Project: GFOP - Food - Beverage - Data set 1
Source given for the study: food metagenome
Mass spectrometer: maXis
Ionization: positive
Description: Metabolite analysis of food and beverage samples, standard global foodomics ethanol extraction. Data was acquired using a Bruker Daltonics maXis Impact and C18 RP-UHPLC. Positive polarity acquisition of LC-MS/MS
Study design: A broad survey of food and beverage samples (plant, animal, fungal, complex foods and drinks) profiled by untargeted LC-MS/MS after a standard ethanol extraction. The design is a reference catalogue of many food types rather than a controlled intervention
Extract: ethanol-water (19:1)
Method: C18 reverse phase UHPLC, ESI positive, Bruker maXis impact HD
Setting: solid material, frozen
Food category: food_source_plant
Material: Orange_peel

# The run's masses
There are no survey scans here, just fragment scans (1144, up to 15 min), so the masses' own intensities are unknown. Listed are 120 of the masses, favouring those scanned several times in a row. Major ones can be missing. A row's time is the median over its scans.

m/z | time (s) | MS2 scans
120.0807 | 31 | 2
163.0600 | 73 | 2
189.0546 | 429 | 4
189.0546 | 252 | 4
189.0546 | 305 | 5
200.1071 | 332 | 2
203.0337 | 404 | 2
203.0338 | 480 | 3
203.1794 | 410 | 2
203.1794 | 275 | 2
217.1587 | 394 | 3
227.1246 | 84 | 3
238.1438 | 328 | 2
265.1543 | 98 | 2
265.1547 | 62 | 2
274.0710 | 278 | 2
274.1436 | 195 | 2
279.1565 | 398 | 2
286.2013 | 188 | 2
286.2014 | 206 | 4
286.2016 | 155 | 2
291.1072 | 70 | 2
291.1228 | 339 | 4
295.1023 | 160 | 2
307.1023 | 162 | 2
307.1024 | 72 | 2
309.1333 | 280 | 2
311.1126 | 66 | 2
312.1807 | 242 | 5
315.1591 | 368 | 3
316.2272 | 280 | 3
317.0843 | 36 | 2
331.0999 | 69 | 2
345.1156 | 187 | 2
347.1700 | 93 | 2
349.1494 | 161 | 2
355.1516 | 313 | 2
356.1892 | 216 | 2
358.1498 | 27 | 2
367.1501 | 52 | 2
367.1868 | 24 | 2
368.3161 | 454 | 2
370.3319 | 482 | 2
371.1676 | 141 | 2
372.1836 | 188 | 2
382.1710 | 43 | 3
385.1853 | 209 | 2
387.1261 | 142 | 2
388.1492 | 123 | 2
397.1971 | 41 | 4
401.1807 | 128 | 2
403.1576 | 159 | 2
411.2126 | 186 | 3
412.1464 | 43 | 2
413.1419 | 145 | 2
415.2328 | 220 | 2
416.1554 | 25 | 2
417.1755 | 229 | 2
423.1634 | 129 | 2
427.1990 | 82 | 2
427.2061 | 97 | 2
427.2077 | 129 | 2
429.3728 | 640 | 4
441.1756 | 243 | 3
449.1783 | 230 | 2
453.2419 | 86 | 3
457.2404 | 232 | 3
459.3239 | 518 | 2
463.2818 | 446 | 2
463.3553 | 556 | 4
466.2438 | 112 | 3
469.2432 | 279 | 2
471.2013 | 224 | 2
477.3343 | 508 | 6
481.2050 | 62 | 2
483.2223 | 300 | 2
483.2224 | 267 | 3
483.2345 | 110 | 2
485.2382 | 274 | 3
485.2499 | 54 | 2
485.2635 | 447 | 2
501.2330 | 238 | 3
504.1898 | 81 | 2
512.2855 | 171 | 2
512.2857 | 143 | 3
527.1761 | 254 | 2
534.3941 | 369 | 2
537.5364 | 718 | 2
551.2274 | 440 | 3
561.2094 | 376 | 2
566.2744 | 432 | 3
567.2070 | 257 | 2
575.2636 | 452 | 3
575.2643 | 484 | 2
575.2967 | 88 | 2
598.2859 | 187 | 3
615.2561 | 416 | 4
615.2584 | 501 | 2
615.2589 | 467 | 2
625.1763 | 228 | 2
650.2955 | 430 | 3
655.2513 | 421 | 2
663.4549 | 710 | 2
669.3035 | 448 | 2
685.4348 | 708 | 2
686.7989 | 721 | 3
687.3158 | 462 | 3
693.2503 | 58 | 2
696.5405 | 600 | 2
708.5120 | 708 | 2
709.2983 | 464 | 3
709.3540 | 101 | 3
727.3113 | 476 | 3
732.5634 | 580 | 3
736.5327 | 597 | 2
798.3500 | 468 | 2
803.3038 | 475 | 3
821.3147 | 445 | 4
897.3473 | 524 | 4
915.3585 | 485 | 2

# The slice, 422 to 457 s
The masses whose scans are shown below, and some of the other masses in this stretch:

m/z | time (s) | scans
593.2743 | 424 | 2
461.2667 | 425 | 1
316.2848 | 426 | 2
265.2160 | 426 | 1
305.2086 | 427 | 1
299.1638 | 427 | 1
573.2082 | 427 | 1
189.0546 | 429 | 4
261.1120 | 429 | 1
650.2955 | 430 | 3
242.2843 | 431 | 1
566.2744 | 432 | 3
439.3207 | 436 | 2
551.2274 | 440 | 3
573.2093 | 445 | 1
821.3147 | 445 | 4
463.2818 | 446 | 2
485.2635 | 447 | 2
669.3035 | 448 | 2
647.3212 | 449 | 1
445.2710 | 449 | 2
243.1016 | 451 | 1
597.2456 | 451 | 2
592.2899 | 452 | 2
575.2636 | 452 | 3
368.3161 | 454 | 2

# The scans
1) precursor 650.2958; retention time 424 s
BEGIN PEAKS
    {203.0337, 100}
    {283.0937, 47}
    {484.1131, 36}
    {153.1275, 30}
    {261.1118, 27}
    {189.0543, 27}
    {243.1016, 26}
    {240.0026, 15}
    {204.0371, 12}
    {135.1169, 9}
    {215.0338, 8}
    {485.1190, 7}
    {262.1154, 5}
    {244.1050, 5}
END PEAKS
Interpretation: Assigned product ions: 261.1118 C15H17O4+, 203.0337 C11H7O4+, 153.1275 C10H17O+. Ion C36H44NO10+, likely [M+NH4]+ of C36H40O10; structure open.

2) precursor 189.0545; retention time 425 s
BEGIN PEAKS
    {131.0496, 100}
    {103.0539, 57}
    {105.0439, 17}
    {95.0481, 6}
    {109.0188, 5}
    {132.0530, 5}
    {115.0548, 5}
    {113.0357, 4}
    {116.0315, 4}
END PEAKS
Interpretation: The ion is C11H9O3+.
Possible structures for C11H10O4 [M+H-H2O]+ (probability):
  8-(hydroxymethyl)-7-methoxy-2H-chromen-2-one, COc1ccc2ccc(=O)oc2c1CO 11%
  none of these 89%

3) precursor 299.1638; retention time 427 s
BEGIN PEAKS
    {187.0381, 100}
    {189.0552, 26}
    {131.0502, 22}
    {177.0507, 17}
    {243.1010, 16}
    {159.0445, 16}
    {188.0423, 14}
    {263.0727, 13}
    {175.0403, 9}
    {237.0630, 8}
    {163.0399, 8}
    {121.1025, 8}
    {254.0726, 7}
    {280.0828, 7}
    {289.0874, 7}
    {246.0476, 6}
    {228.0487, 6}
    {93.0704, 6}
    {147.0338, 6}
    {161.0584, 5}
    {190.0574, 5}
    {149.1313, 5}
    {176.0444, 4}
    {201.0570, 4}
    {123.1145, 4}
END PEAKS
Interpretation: Losses from the precursor: C4H8 to 243.1010. Ion formula probably C19H23O3+. The call may need more than this one scan.
Possible structures for C19H22O3 [M+H]+ (probability):
  8-(3',3'-dimethylallyl)-7-(3',3'-dimethylallyloxy)coumarin, CC(C)=CCOc1ccc2ccc(=O)oc2c1CC=C(C)C 17%
  none of these 83%

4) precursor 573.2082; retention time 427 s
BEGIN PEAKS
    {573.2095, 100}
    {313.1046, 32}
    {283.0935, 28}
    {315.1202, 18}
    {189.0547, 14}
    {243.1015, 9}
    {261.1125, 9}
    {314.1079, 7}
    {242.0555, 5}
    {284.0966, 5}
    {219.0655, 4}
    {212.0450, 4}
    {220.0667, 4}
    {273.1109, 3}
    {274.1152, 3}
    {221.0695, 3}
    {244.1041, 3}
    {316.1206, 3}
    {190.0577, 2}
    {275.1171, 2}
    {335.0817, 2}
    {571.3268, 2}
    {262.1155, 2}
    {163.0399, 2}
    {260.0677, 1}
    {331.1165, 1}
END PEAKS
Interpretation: Ion formula probably C31H34NaO9+. Another ion of the same compound would help confirm this.

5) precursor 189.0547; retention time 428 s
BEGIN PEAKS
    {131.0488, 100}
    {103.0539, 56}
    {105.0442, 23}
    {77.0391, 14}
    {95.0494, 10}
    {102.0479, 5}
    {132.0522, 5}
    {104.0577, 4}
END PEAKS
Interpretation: Fragments: 131.0488 C9H7O+, 103.0539 C8H7+. The ion is C11H9O3+.

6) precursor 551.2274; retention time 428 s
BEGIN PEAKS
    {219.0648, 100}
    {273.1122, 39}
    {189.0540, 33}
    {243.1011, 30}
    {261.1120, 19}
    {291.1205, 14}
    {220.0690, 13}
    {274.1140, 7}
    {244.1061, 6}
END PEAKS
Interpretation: Assigned product ions: 273.1122 C16H17O4+, 219.0648 C12H11O4+, 189.0540 C11H9O3+. Ion formula probably C31H35O9+.

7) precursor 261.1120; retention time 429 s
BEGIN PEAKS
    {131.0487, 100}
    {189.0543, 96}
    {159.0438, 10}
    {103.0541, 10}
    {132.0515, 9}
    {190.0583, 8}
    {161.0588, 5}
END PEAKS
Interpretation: Assigned product ions: 189.0543 C11H9O3+, 159.0438 C10H7O2+, 131.0487 C9H7O+, 103.0541 C8H7+. The ion is C15H17O4+. Likely class: Coumarins and derivatives.

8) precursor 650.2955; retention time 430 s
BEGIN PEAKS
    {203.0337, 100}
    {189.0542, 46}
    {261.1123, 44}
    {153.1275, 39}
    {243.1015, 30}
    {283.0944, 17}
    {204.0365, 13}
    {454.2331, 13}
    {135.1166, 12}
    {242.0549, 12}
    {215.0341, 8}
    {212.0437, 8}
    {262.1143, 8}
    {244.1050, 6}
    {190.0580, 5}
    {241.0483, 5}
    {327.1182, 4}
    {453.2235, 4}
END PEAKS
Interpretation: Ion C36H44NO10+, likely [M+NH4]+ of C36H40O10; structure open. This scan alone may not settle the call.

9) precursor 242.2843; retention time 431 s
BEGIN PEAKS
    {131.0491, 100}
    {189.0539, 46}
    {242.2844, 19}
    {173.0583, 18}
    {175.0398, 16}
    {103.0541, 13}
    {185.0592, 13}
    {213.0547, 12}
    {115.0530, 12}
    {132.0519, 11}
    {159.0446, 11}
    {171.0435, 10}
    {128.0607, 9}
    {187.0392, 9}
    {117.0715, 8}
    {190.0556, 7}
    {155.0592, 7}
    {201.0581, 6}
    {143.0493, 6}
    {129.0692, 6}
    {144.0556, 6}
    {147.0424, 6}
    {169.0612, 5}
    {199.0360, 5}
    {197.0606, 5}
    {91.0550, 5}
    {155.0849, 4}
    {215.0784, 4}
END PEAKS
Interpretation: Ion formula probably C16H36N+. Much of the strong signal is not assigned to this ion.

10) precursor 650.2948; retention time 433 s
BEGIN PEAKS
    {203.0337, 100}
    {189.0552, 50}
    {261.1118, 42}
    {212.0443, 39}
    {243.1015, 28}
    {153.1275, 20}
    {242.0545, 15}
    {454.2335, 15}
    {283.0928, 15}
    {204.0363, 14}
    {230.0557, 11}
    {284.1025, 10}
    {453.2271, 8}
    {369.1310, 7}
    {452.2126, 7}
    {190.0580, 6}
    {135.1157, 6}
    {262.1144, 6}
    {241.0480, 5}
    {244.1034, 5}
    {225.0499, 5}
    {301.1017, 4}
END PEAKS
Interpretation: Ion formula probably C36H44NO10+. This scan alone may not settle the call.

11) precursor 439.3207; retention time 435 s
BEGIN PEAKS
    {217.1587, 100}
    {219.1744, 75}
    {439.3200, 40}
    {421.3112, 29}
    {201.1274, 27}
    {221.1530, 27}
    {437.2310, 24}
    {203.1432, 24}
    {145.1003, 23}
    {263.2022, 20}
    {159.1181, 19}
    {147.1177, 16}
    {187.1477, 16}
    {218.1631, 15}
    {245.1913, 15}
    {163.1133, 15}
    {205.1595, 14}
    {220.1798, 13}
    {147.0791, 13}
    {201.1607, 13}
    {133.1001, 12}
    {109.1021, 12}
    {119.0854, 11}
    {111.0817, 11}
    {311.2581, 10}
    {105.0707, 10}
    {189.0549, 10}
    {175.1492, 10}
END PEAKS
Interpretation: Assigned product ions: 421.3112 C29H41O2+, 221.1530 C14H21O2+, 219.1744 C15H23O+, 217.1587 C15H21O+, 203.1432 C14H19O+, 201.1274 C14H17O+. The ion is C29H43O3+.

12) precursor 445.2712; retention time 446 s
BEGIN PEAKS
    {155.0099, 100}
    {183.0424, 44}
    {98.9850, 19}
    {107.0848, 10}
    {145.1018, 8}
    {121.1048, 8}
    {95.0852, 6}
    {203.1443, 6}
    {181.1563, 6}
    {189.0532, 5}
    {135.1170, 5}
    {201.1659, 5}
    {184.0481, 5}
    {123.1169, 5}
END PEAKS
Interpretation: The ion is C23H42O6P+. Another ion of the same compound would help confirm this.

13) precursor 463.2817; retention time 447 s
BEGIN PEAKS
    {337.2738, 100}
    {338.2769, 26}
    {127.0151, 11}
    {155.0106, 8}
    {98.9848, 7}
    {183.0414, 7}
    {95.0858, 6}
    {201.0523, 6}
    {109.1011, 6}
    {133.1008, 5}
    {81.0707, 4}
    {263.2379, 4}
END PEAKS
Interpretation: Fragments: 337.2738 C21H37O3+, 127.0151 C2H8O4P+. Tentatively CCCCCC=CCC=CCCCCCCCC(=O)OCC(O)COP(=O)(O)OCC or a related isomer (C23H43O7P, [M+H]+).
Possible structures for C23H43O7P [M+H]+ (probability):
  CCCCCC=CCC=CCCCCCCCC(=O)OCC(O)COP(=O)(O)OCC 41%
  CCCCCC=CCC=CCCCCCCCC(=O)OC(CO)COP(=O)(O)OCC (in silico) 5%
  none of these 54%

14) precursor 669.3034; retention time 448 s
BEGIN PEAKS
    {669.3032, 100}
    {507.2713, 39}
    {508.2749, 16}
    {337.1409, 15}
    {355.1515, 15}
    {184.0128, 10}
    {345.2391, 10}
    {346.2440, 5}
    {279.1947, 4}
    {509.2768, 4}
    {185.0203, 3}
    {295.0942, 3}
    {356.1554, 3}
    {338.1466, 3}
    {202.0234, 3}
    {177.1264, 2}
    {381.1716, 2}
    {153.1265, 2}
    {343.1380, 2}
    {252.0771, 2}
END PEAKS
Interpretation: Ion C38H46NaO9+, likely [M+Na]+ of C38H46O9; structure open.
Possible structures for C38H46O9 [M+Na]+ (probability):
  CC(=CCOc1ccc2ccc(=O)oc2c1)CCC(OC(CCC(C)=CCOc1ccc2ccc(=O)oc2c1)C(C)(C)O)C(C)(C)O (in silico) 16%
  none of these 84%

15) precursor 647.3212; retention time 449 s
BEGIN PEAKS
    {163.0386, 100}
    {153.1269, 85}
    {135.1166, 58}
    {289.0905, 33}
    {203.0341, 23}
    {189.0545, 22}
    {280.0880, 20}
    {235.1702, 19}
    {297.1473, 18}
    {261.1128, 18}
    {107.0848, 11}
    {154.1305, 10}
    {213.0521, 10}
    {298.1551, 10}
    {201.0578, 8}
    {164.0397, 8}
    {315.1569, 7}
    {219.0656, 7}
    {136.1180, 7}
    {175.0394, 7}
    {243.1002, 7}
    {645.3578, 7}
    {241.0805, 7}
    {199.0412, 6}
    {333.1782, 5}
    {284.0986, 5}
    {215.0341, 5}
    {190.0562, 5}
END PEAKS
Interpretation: Appears at about the same time as scan 14, and together they fit one molecule, C38H46O9, as [M+Na]+ there and [M+H]+ here. So this ion is probably C38H47O9+.

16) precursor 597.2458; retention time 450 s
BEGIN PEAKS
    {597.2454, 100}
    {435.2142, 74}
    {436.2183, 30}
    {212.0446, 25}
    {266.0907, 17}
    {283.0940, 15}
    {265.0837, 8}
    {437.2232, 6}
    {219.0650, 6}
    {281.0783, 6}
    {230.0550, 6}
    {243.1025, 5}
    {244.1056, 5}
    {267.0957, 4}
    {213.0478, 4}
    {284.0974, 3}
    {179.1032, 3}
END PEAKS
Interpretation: Ion C34H38NaO8+, likely [M+Na]+ of C34H38O8; structure open.

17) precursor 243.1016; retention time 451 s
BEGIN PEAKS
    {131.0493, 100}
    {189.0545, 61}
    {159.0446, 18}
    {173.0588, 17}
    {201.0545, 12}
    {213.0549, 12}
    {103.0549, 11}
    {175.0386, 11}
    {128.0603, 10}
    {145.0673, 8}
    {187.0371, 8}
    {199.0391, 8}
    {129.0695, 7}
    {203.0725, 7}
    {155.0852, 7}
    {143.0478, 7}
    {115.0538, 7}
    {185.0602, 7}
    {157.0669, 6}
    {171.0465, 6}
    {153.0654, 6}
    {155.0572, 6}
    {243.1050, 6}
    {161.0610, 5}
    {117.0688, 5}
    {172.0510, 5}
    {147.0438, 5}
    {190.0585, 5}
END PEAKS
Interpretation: Assigned ions: 189.0545 C11H9O3+, 131.0493 C9H7O+. The ion is C15H15O3+. Likely class: Coumarins and derivatives.

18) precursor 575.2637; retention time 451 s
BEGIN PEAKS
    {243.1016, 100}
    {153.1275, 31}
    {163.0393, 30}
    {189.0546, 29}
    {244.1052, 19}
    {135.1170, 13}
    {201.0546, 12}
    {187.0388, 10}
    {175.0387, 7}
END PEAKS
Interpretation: Comes out with scan 16, and the two masses fit one molecule, C34H38O8, as [M+Na]+ there and [M+H]+ here. So this ion is probably C34H39O8+.

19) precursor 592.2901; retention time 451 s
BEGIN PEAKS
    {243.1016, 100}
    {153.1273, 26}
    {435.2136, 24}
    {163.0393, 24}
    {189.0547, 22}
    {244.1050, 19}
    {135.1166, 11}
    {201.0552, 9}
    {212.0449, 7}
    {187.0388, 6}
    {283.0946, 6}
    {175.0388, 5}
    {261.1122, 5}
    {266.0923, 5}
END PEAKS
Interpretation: Appears at about the same time as scan 16, and together they fit one molecule, C34H38O8, as [M+Na]+ there and [M+NH4]+ here. So this ion is probably C34H42NO8+.

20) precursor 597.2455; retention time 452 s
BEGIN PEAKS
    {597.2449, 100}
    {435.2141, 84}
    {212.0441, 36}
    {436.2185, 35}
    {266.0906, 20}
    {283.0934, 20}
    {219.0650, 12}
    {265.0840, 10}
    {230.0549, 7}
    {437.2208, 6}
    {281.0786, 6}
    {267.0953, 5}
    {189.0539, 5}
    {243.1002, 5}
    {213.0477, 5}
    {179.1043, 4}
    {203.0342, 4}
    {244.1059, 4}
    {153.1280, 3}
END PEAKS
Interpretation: Peaks explained: 435.2141 C25H32NaO5+, 283.0934 C15H16NaO4+. Ion C34H38NaO8+, likely [M+Na]+ of C34H38O8; structure open. Likely class: Coumarins and derivatives.

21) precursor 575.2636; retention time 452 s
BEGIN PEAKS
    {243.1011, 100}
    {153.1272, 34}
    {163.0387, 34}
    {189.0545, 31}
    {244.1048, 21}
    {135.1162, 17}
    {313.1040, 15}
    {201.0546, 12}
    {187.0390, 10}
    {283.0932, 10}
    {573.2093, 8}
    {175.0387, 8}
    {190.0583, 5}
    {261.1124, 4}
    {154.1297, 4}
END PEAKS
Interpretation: Appears at about the same time as scan 16, and together they fit one molecule, C34H38O8, as [M+Na]+ there and [M+H]+ here. The ion is then C34H39O8+.

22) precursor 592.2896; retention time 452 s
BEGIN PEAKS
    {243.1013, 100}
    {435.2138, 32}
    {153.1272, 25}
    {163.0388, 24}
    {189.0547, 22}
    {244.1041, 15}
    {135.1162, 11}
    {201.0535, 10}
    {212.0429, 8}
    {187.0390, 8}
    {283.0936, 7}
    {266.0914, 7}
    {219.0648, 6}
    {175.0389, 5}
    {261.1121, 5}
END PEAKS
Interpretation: Comes out with scan 16, and together they fit one molecule, C34H38O8, as [M+Na]+ there and [M+NH4]+ here. The ion is then C34H42NO8+.

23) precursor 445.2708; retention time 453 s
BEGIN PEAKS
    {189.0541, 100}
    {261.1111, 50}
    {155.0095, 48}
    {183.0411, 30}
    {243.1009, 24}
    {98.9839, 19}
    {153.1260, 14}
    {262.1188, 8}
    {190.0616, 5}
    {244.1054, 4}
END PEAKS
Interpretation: Appears at about the same time as scan 13, and the two masses fit one molecule, C23H43O7P, as [M+H]+ there and [M+H-H2O]+ here. So this ion is probably C23H42O6P+.

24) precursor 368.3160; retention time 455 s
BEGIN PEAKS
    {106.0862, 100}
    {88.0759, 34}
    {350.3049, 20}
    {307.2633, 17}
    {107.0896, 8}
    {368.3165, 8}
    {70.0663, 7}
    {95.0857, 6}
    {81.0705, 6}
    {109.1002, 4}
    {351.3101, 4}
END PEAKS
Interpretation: Losses from the precursor: H2O to 350.3049. Assigned product ions: 350.3049 C22H40NO2+, 106.0862 C4H12NO2+, 88.0759 C4H10NO+. A weak lead: FA 18:2 amide of diethanolamine, C22H41NO3, [M+H]+.

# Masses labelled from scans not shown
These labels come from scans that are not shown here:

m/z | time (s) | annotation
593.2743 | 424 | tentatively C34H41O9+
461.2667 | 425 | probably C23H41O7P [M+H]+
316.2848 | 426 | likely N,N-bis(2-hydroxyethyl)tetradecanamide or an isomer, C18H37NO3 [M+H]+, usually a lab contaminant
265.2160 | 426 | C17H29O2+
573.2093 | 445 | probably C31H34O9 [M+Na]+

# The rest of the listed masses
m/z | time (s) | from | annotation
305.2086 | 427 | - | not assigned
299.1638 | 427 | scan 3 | tentatively C19H23O3+
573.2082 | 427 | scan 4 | tentatively C31H34NaO9+
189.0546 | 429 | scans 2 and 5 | C11H9O3+
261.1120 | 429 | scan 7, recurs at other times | C15H17O4+ (perhaps background, or a peak's tail)
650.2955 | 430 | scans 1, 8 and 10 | probably C36H40O10 [M+NH4]+
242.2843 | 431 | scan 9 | tentatively C16H36N+ (the spectrum may be mixed)
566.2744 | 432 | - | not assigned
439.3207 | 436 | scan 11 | C29H43O3+
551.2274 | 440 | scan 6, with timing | probably [M+H]+ of the molecule that gives 573.2093 (C31H34O9)
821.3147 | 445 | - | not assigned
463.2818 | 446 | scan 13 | tentatively CCCCCC=CCC=CCCCCCCCC(=O)OCC(O)COP(=O)(O)OCC or an isomer, C23H43O7P [M+H]+
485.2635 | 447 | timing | probably [M+Na]+ of the molecule that gives 463.2818 (tentatively CCCCCC=CCC=CCCCCCCCC(=O)OCC(O)COP(=O)(O)OCC or an isomer)
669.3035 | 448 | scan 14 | probably C38H46O9 [M+Na]+
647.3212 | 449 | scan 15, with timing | probably [M+H]+ of the molecule that gives 669.3035 (C38H46O9)
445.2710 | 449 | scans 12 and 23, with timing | probably [M+H-H2O]+ of the molecule that gives 463.2818 (tentatively CCCCCC=CCC=CCCCCCCCC(=O)OCC(O)COP(=O)(O)OCC or an isomer)
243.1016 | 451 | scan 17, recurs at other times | C15H15O3+ (perhaps background, or a peak's tail)
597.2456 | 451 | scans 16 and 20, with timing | probably [M+Na]+ of the molecule that gives 575.2636 (C34H38O8)
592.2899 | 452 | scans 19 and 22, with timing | probably [M+NH4]+ of the molecule that gives 575.2636 (C34H38O8)
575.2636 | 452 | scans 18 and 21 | probably C34H38O8 [M+H]+
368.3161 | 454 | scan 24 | tentatively FA 18:2 amide of diethanolamine, C22H41NO3 [M+H]+, usually a lab contaminant

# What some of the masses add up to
- At 445 s, 2 masses probably come from one molecule, C31H34O9: 573.2093 [M+Na]+ and 551.2274 [M+H]+.
- At 446 s, 3 masses probably come from one molecule, tentatively CCCCCC=CCC=CCCCCCCCC(=O)OCC(O)COP(=O)(O)OCC or an isomer (C23H43O7P): 463.2818 [M+H]+, 485.2635 [M+Na]+ and 445.2710 [M+H-H2O]+.
- At 448 s, 2 masses probably come from one molecule, C38H46O9: 669.3035 [M+Na]+ and 647.3212 [M+H]+.
- At 452 s, 3 masses probably come from one molecule, C34H38O8: 575.2636 [M+H]+, 597.2456 [M+Na]+ and 592.2899 [M+NH4]+.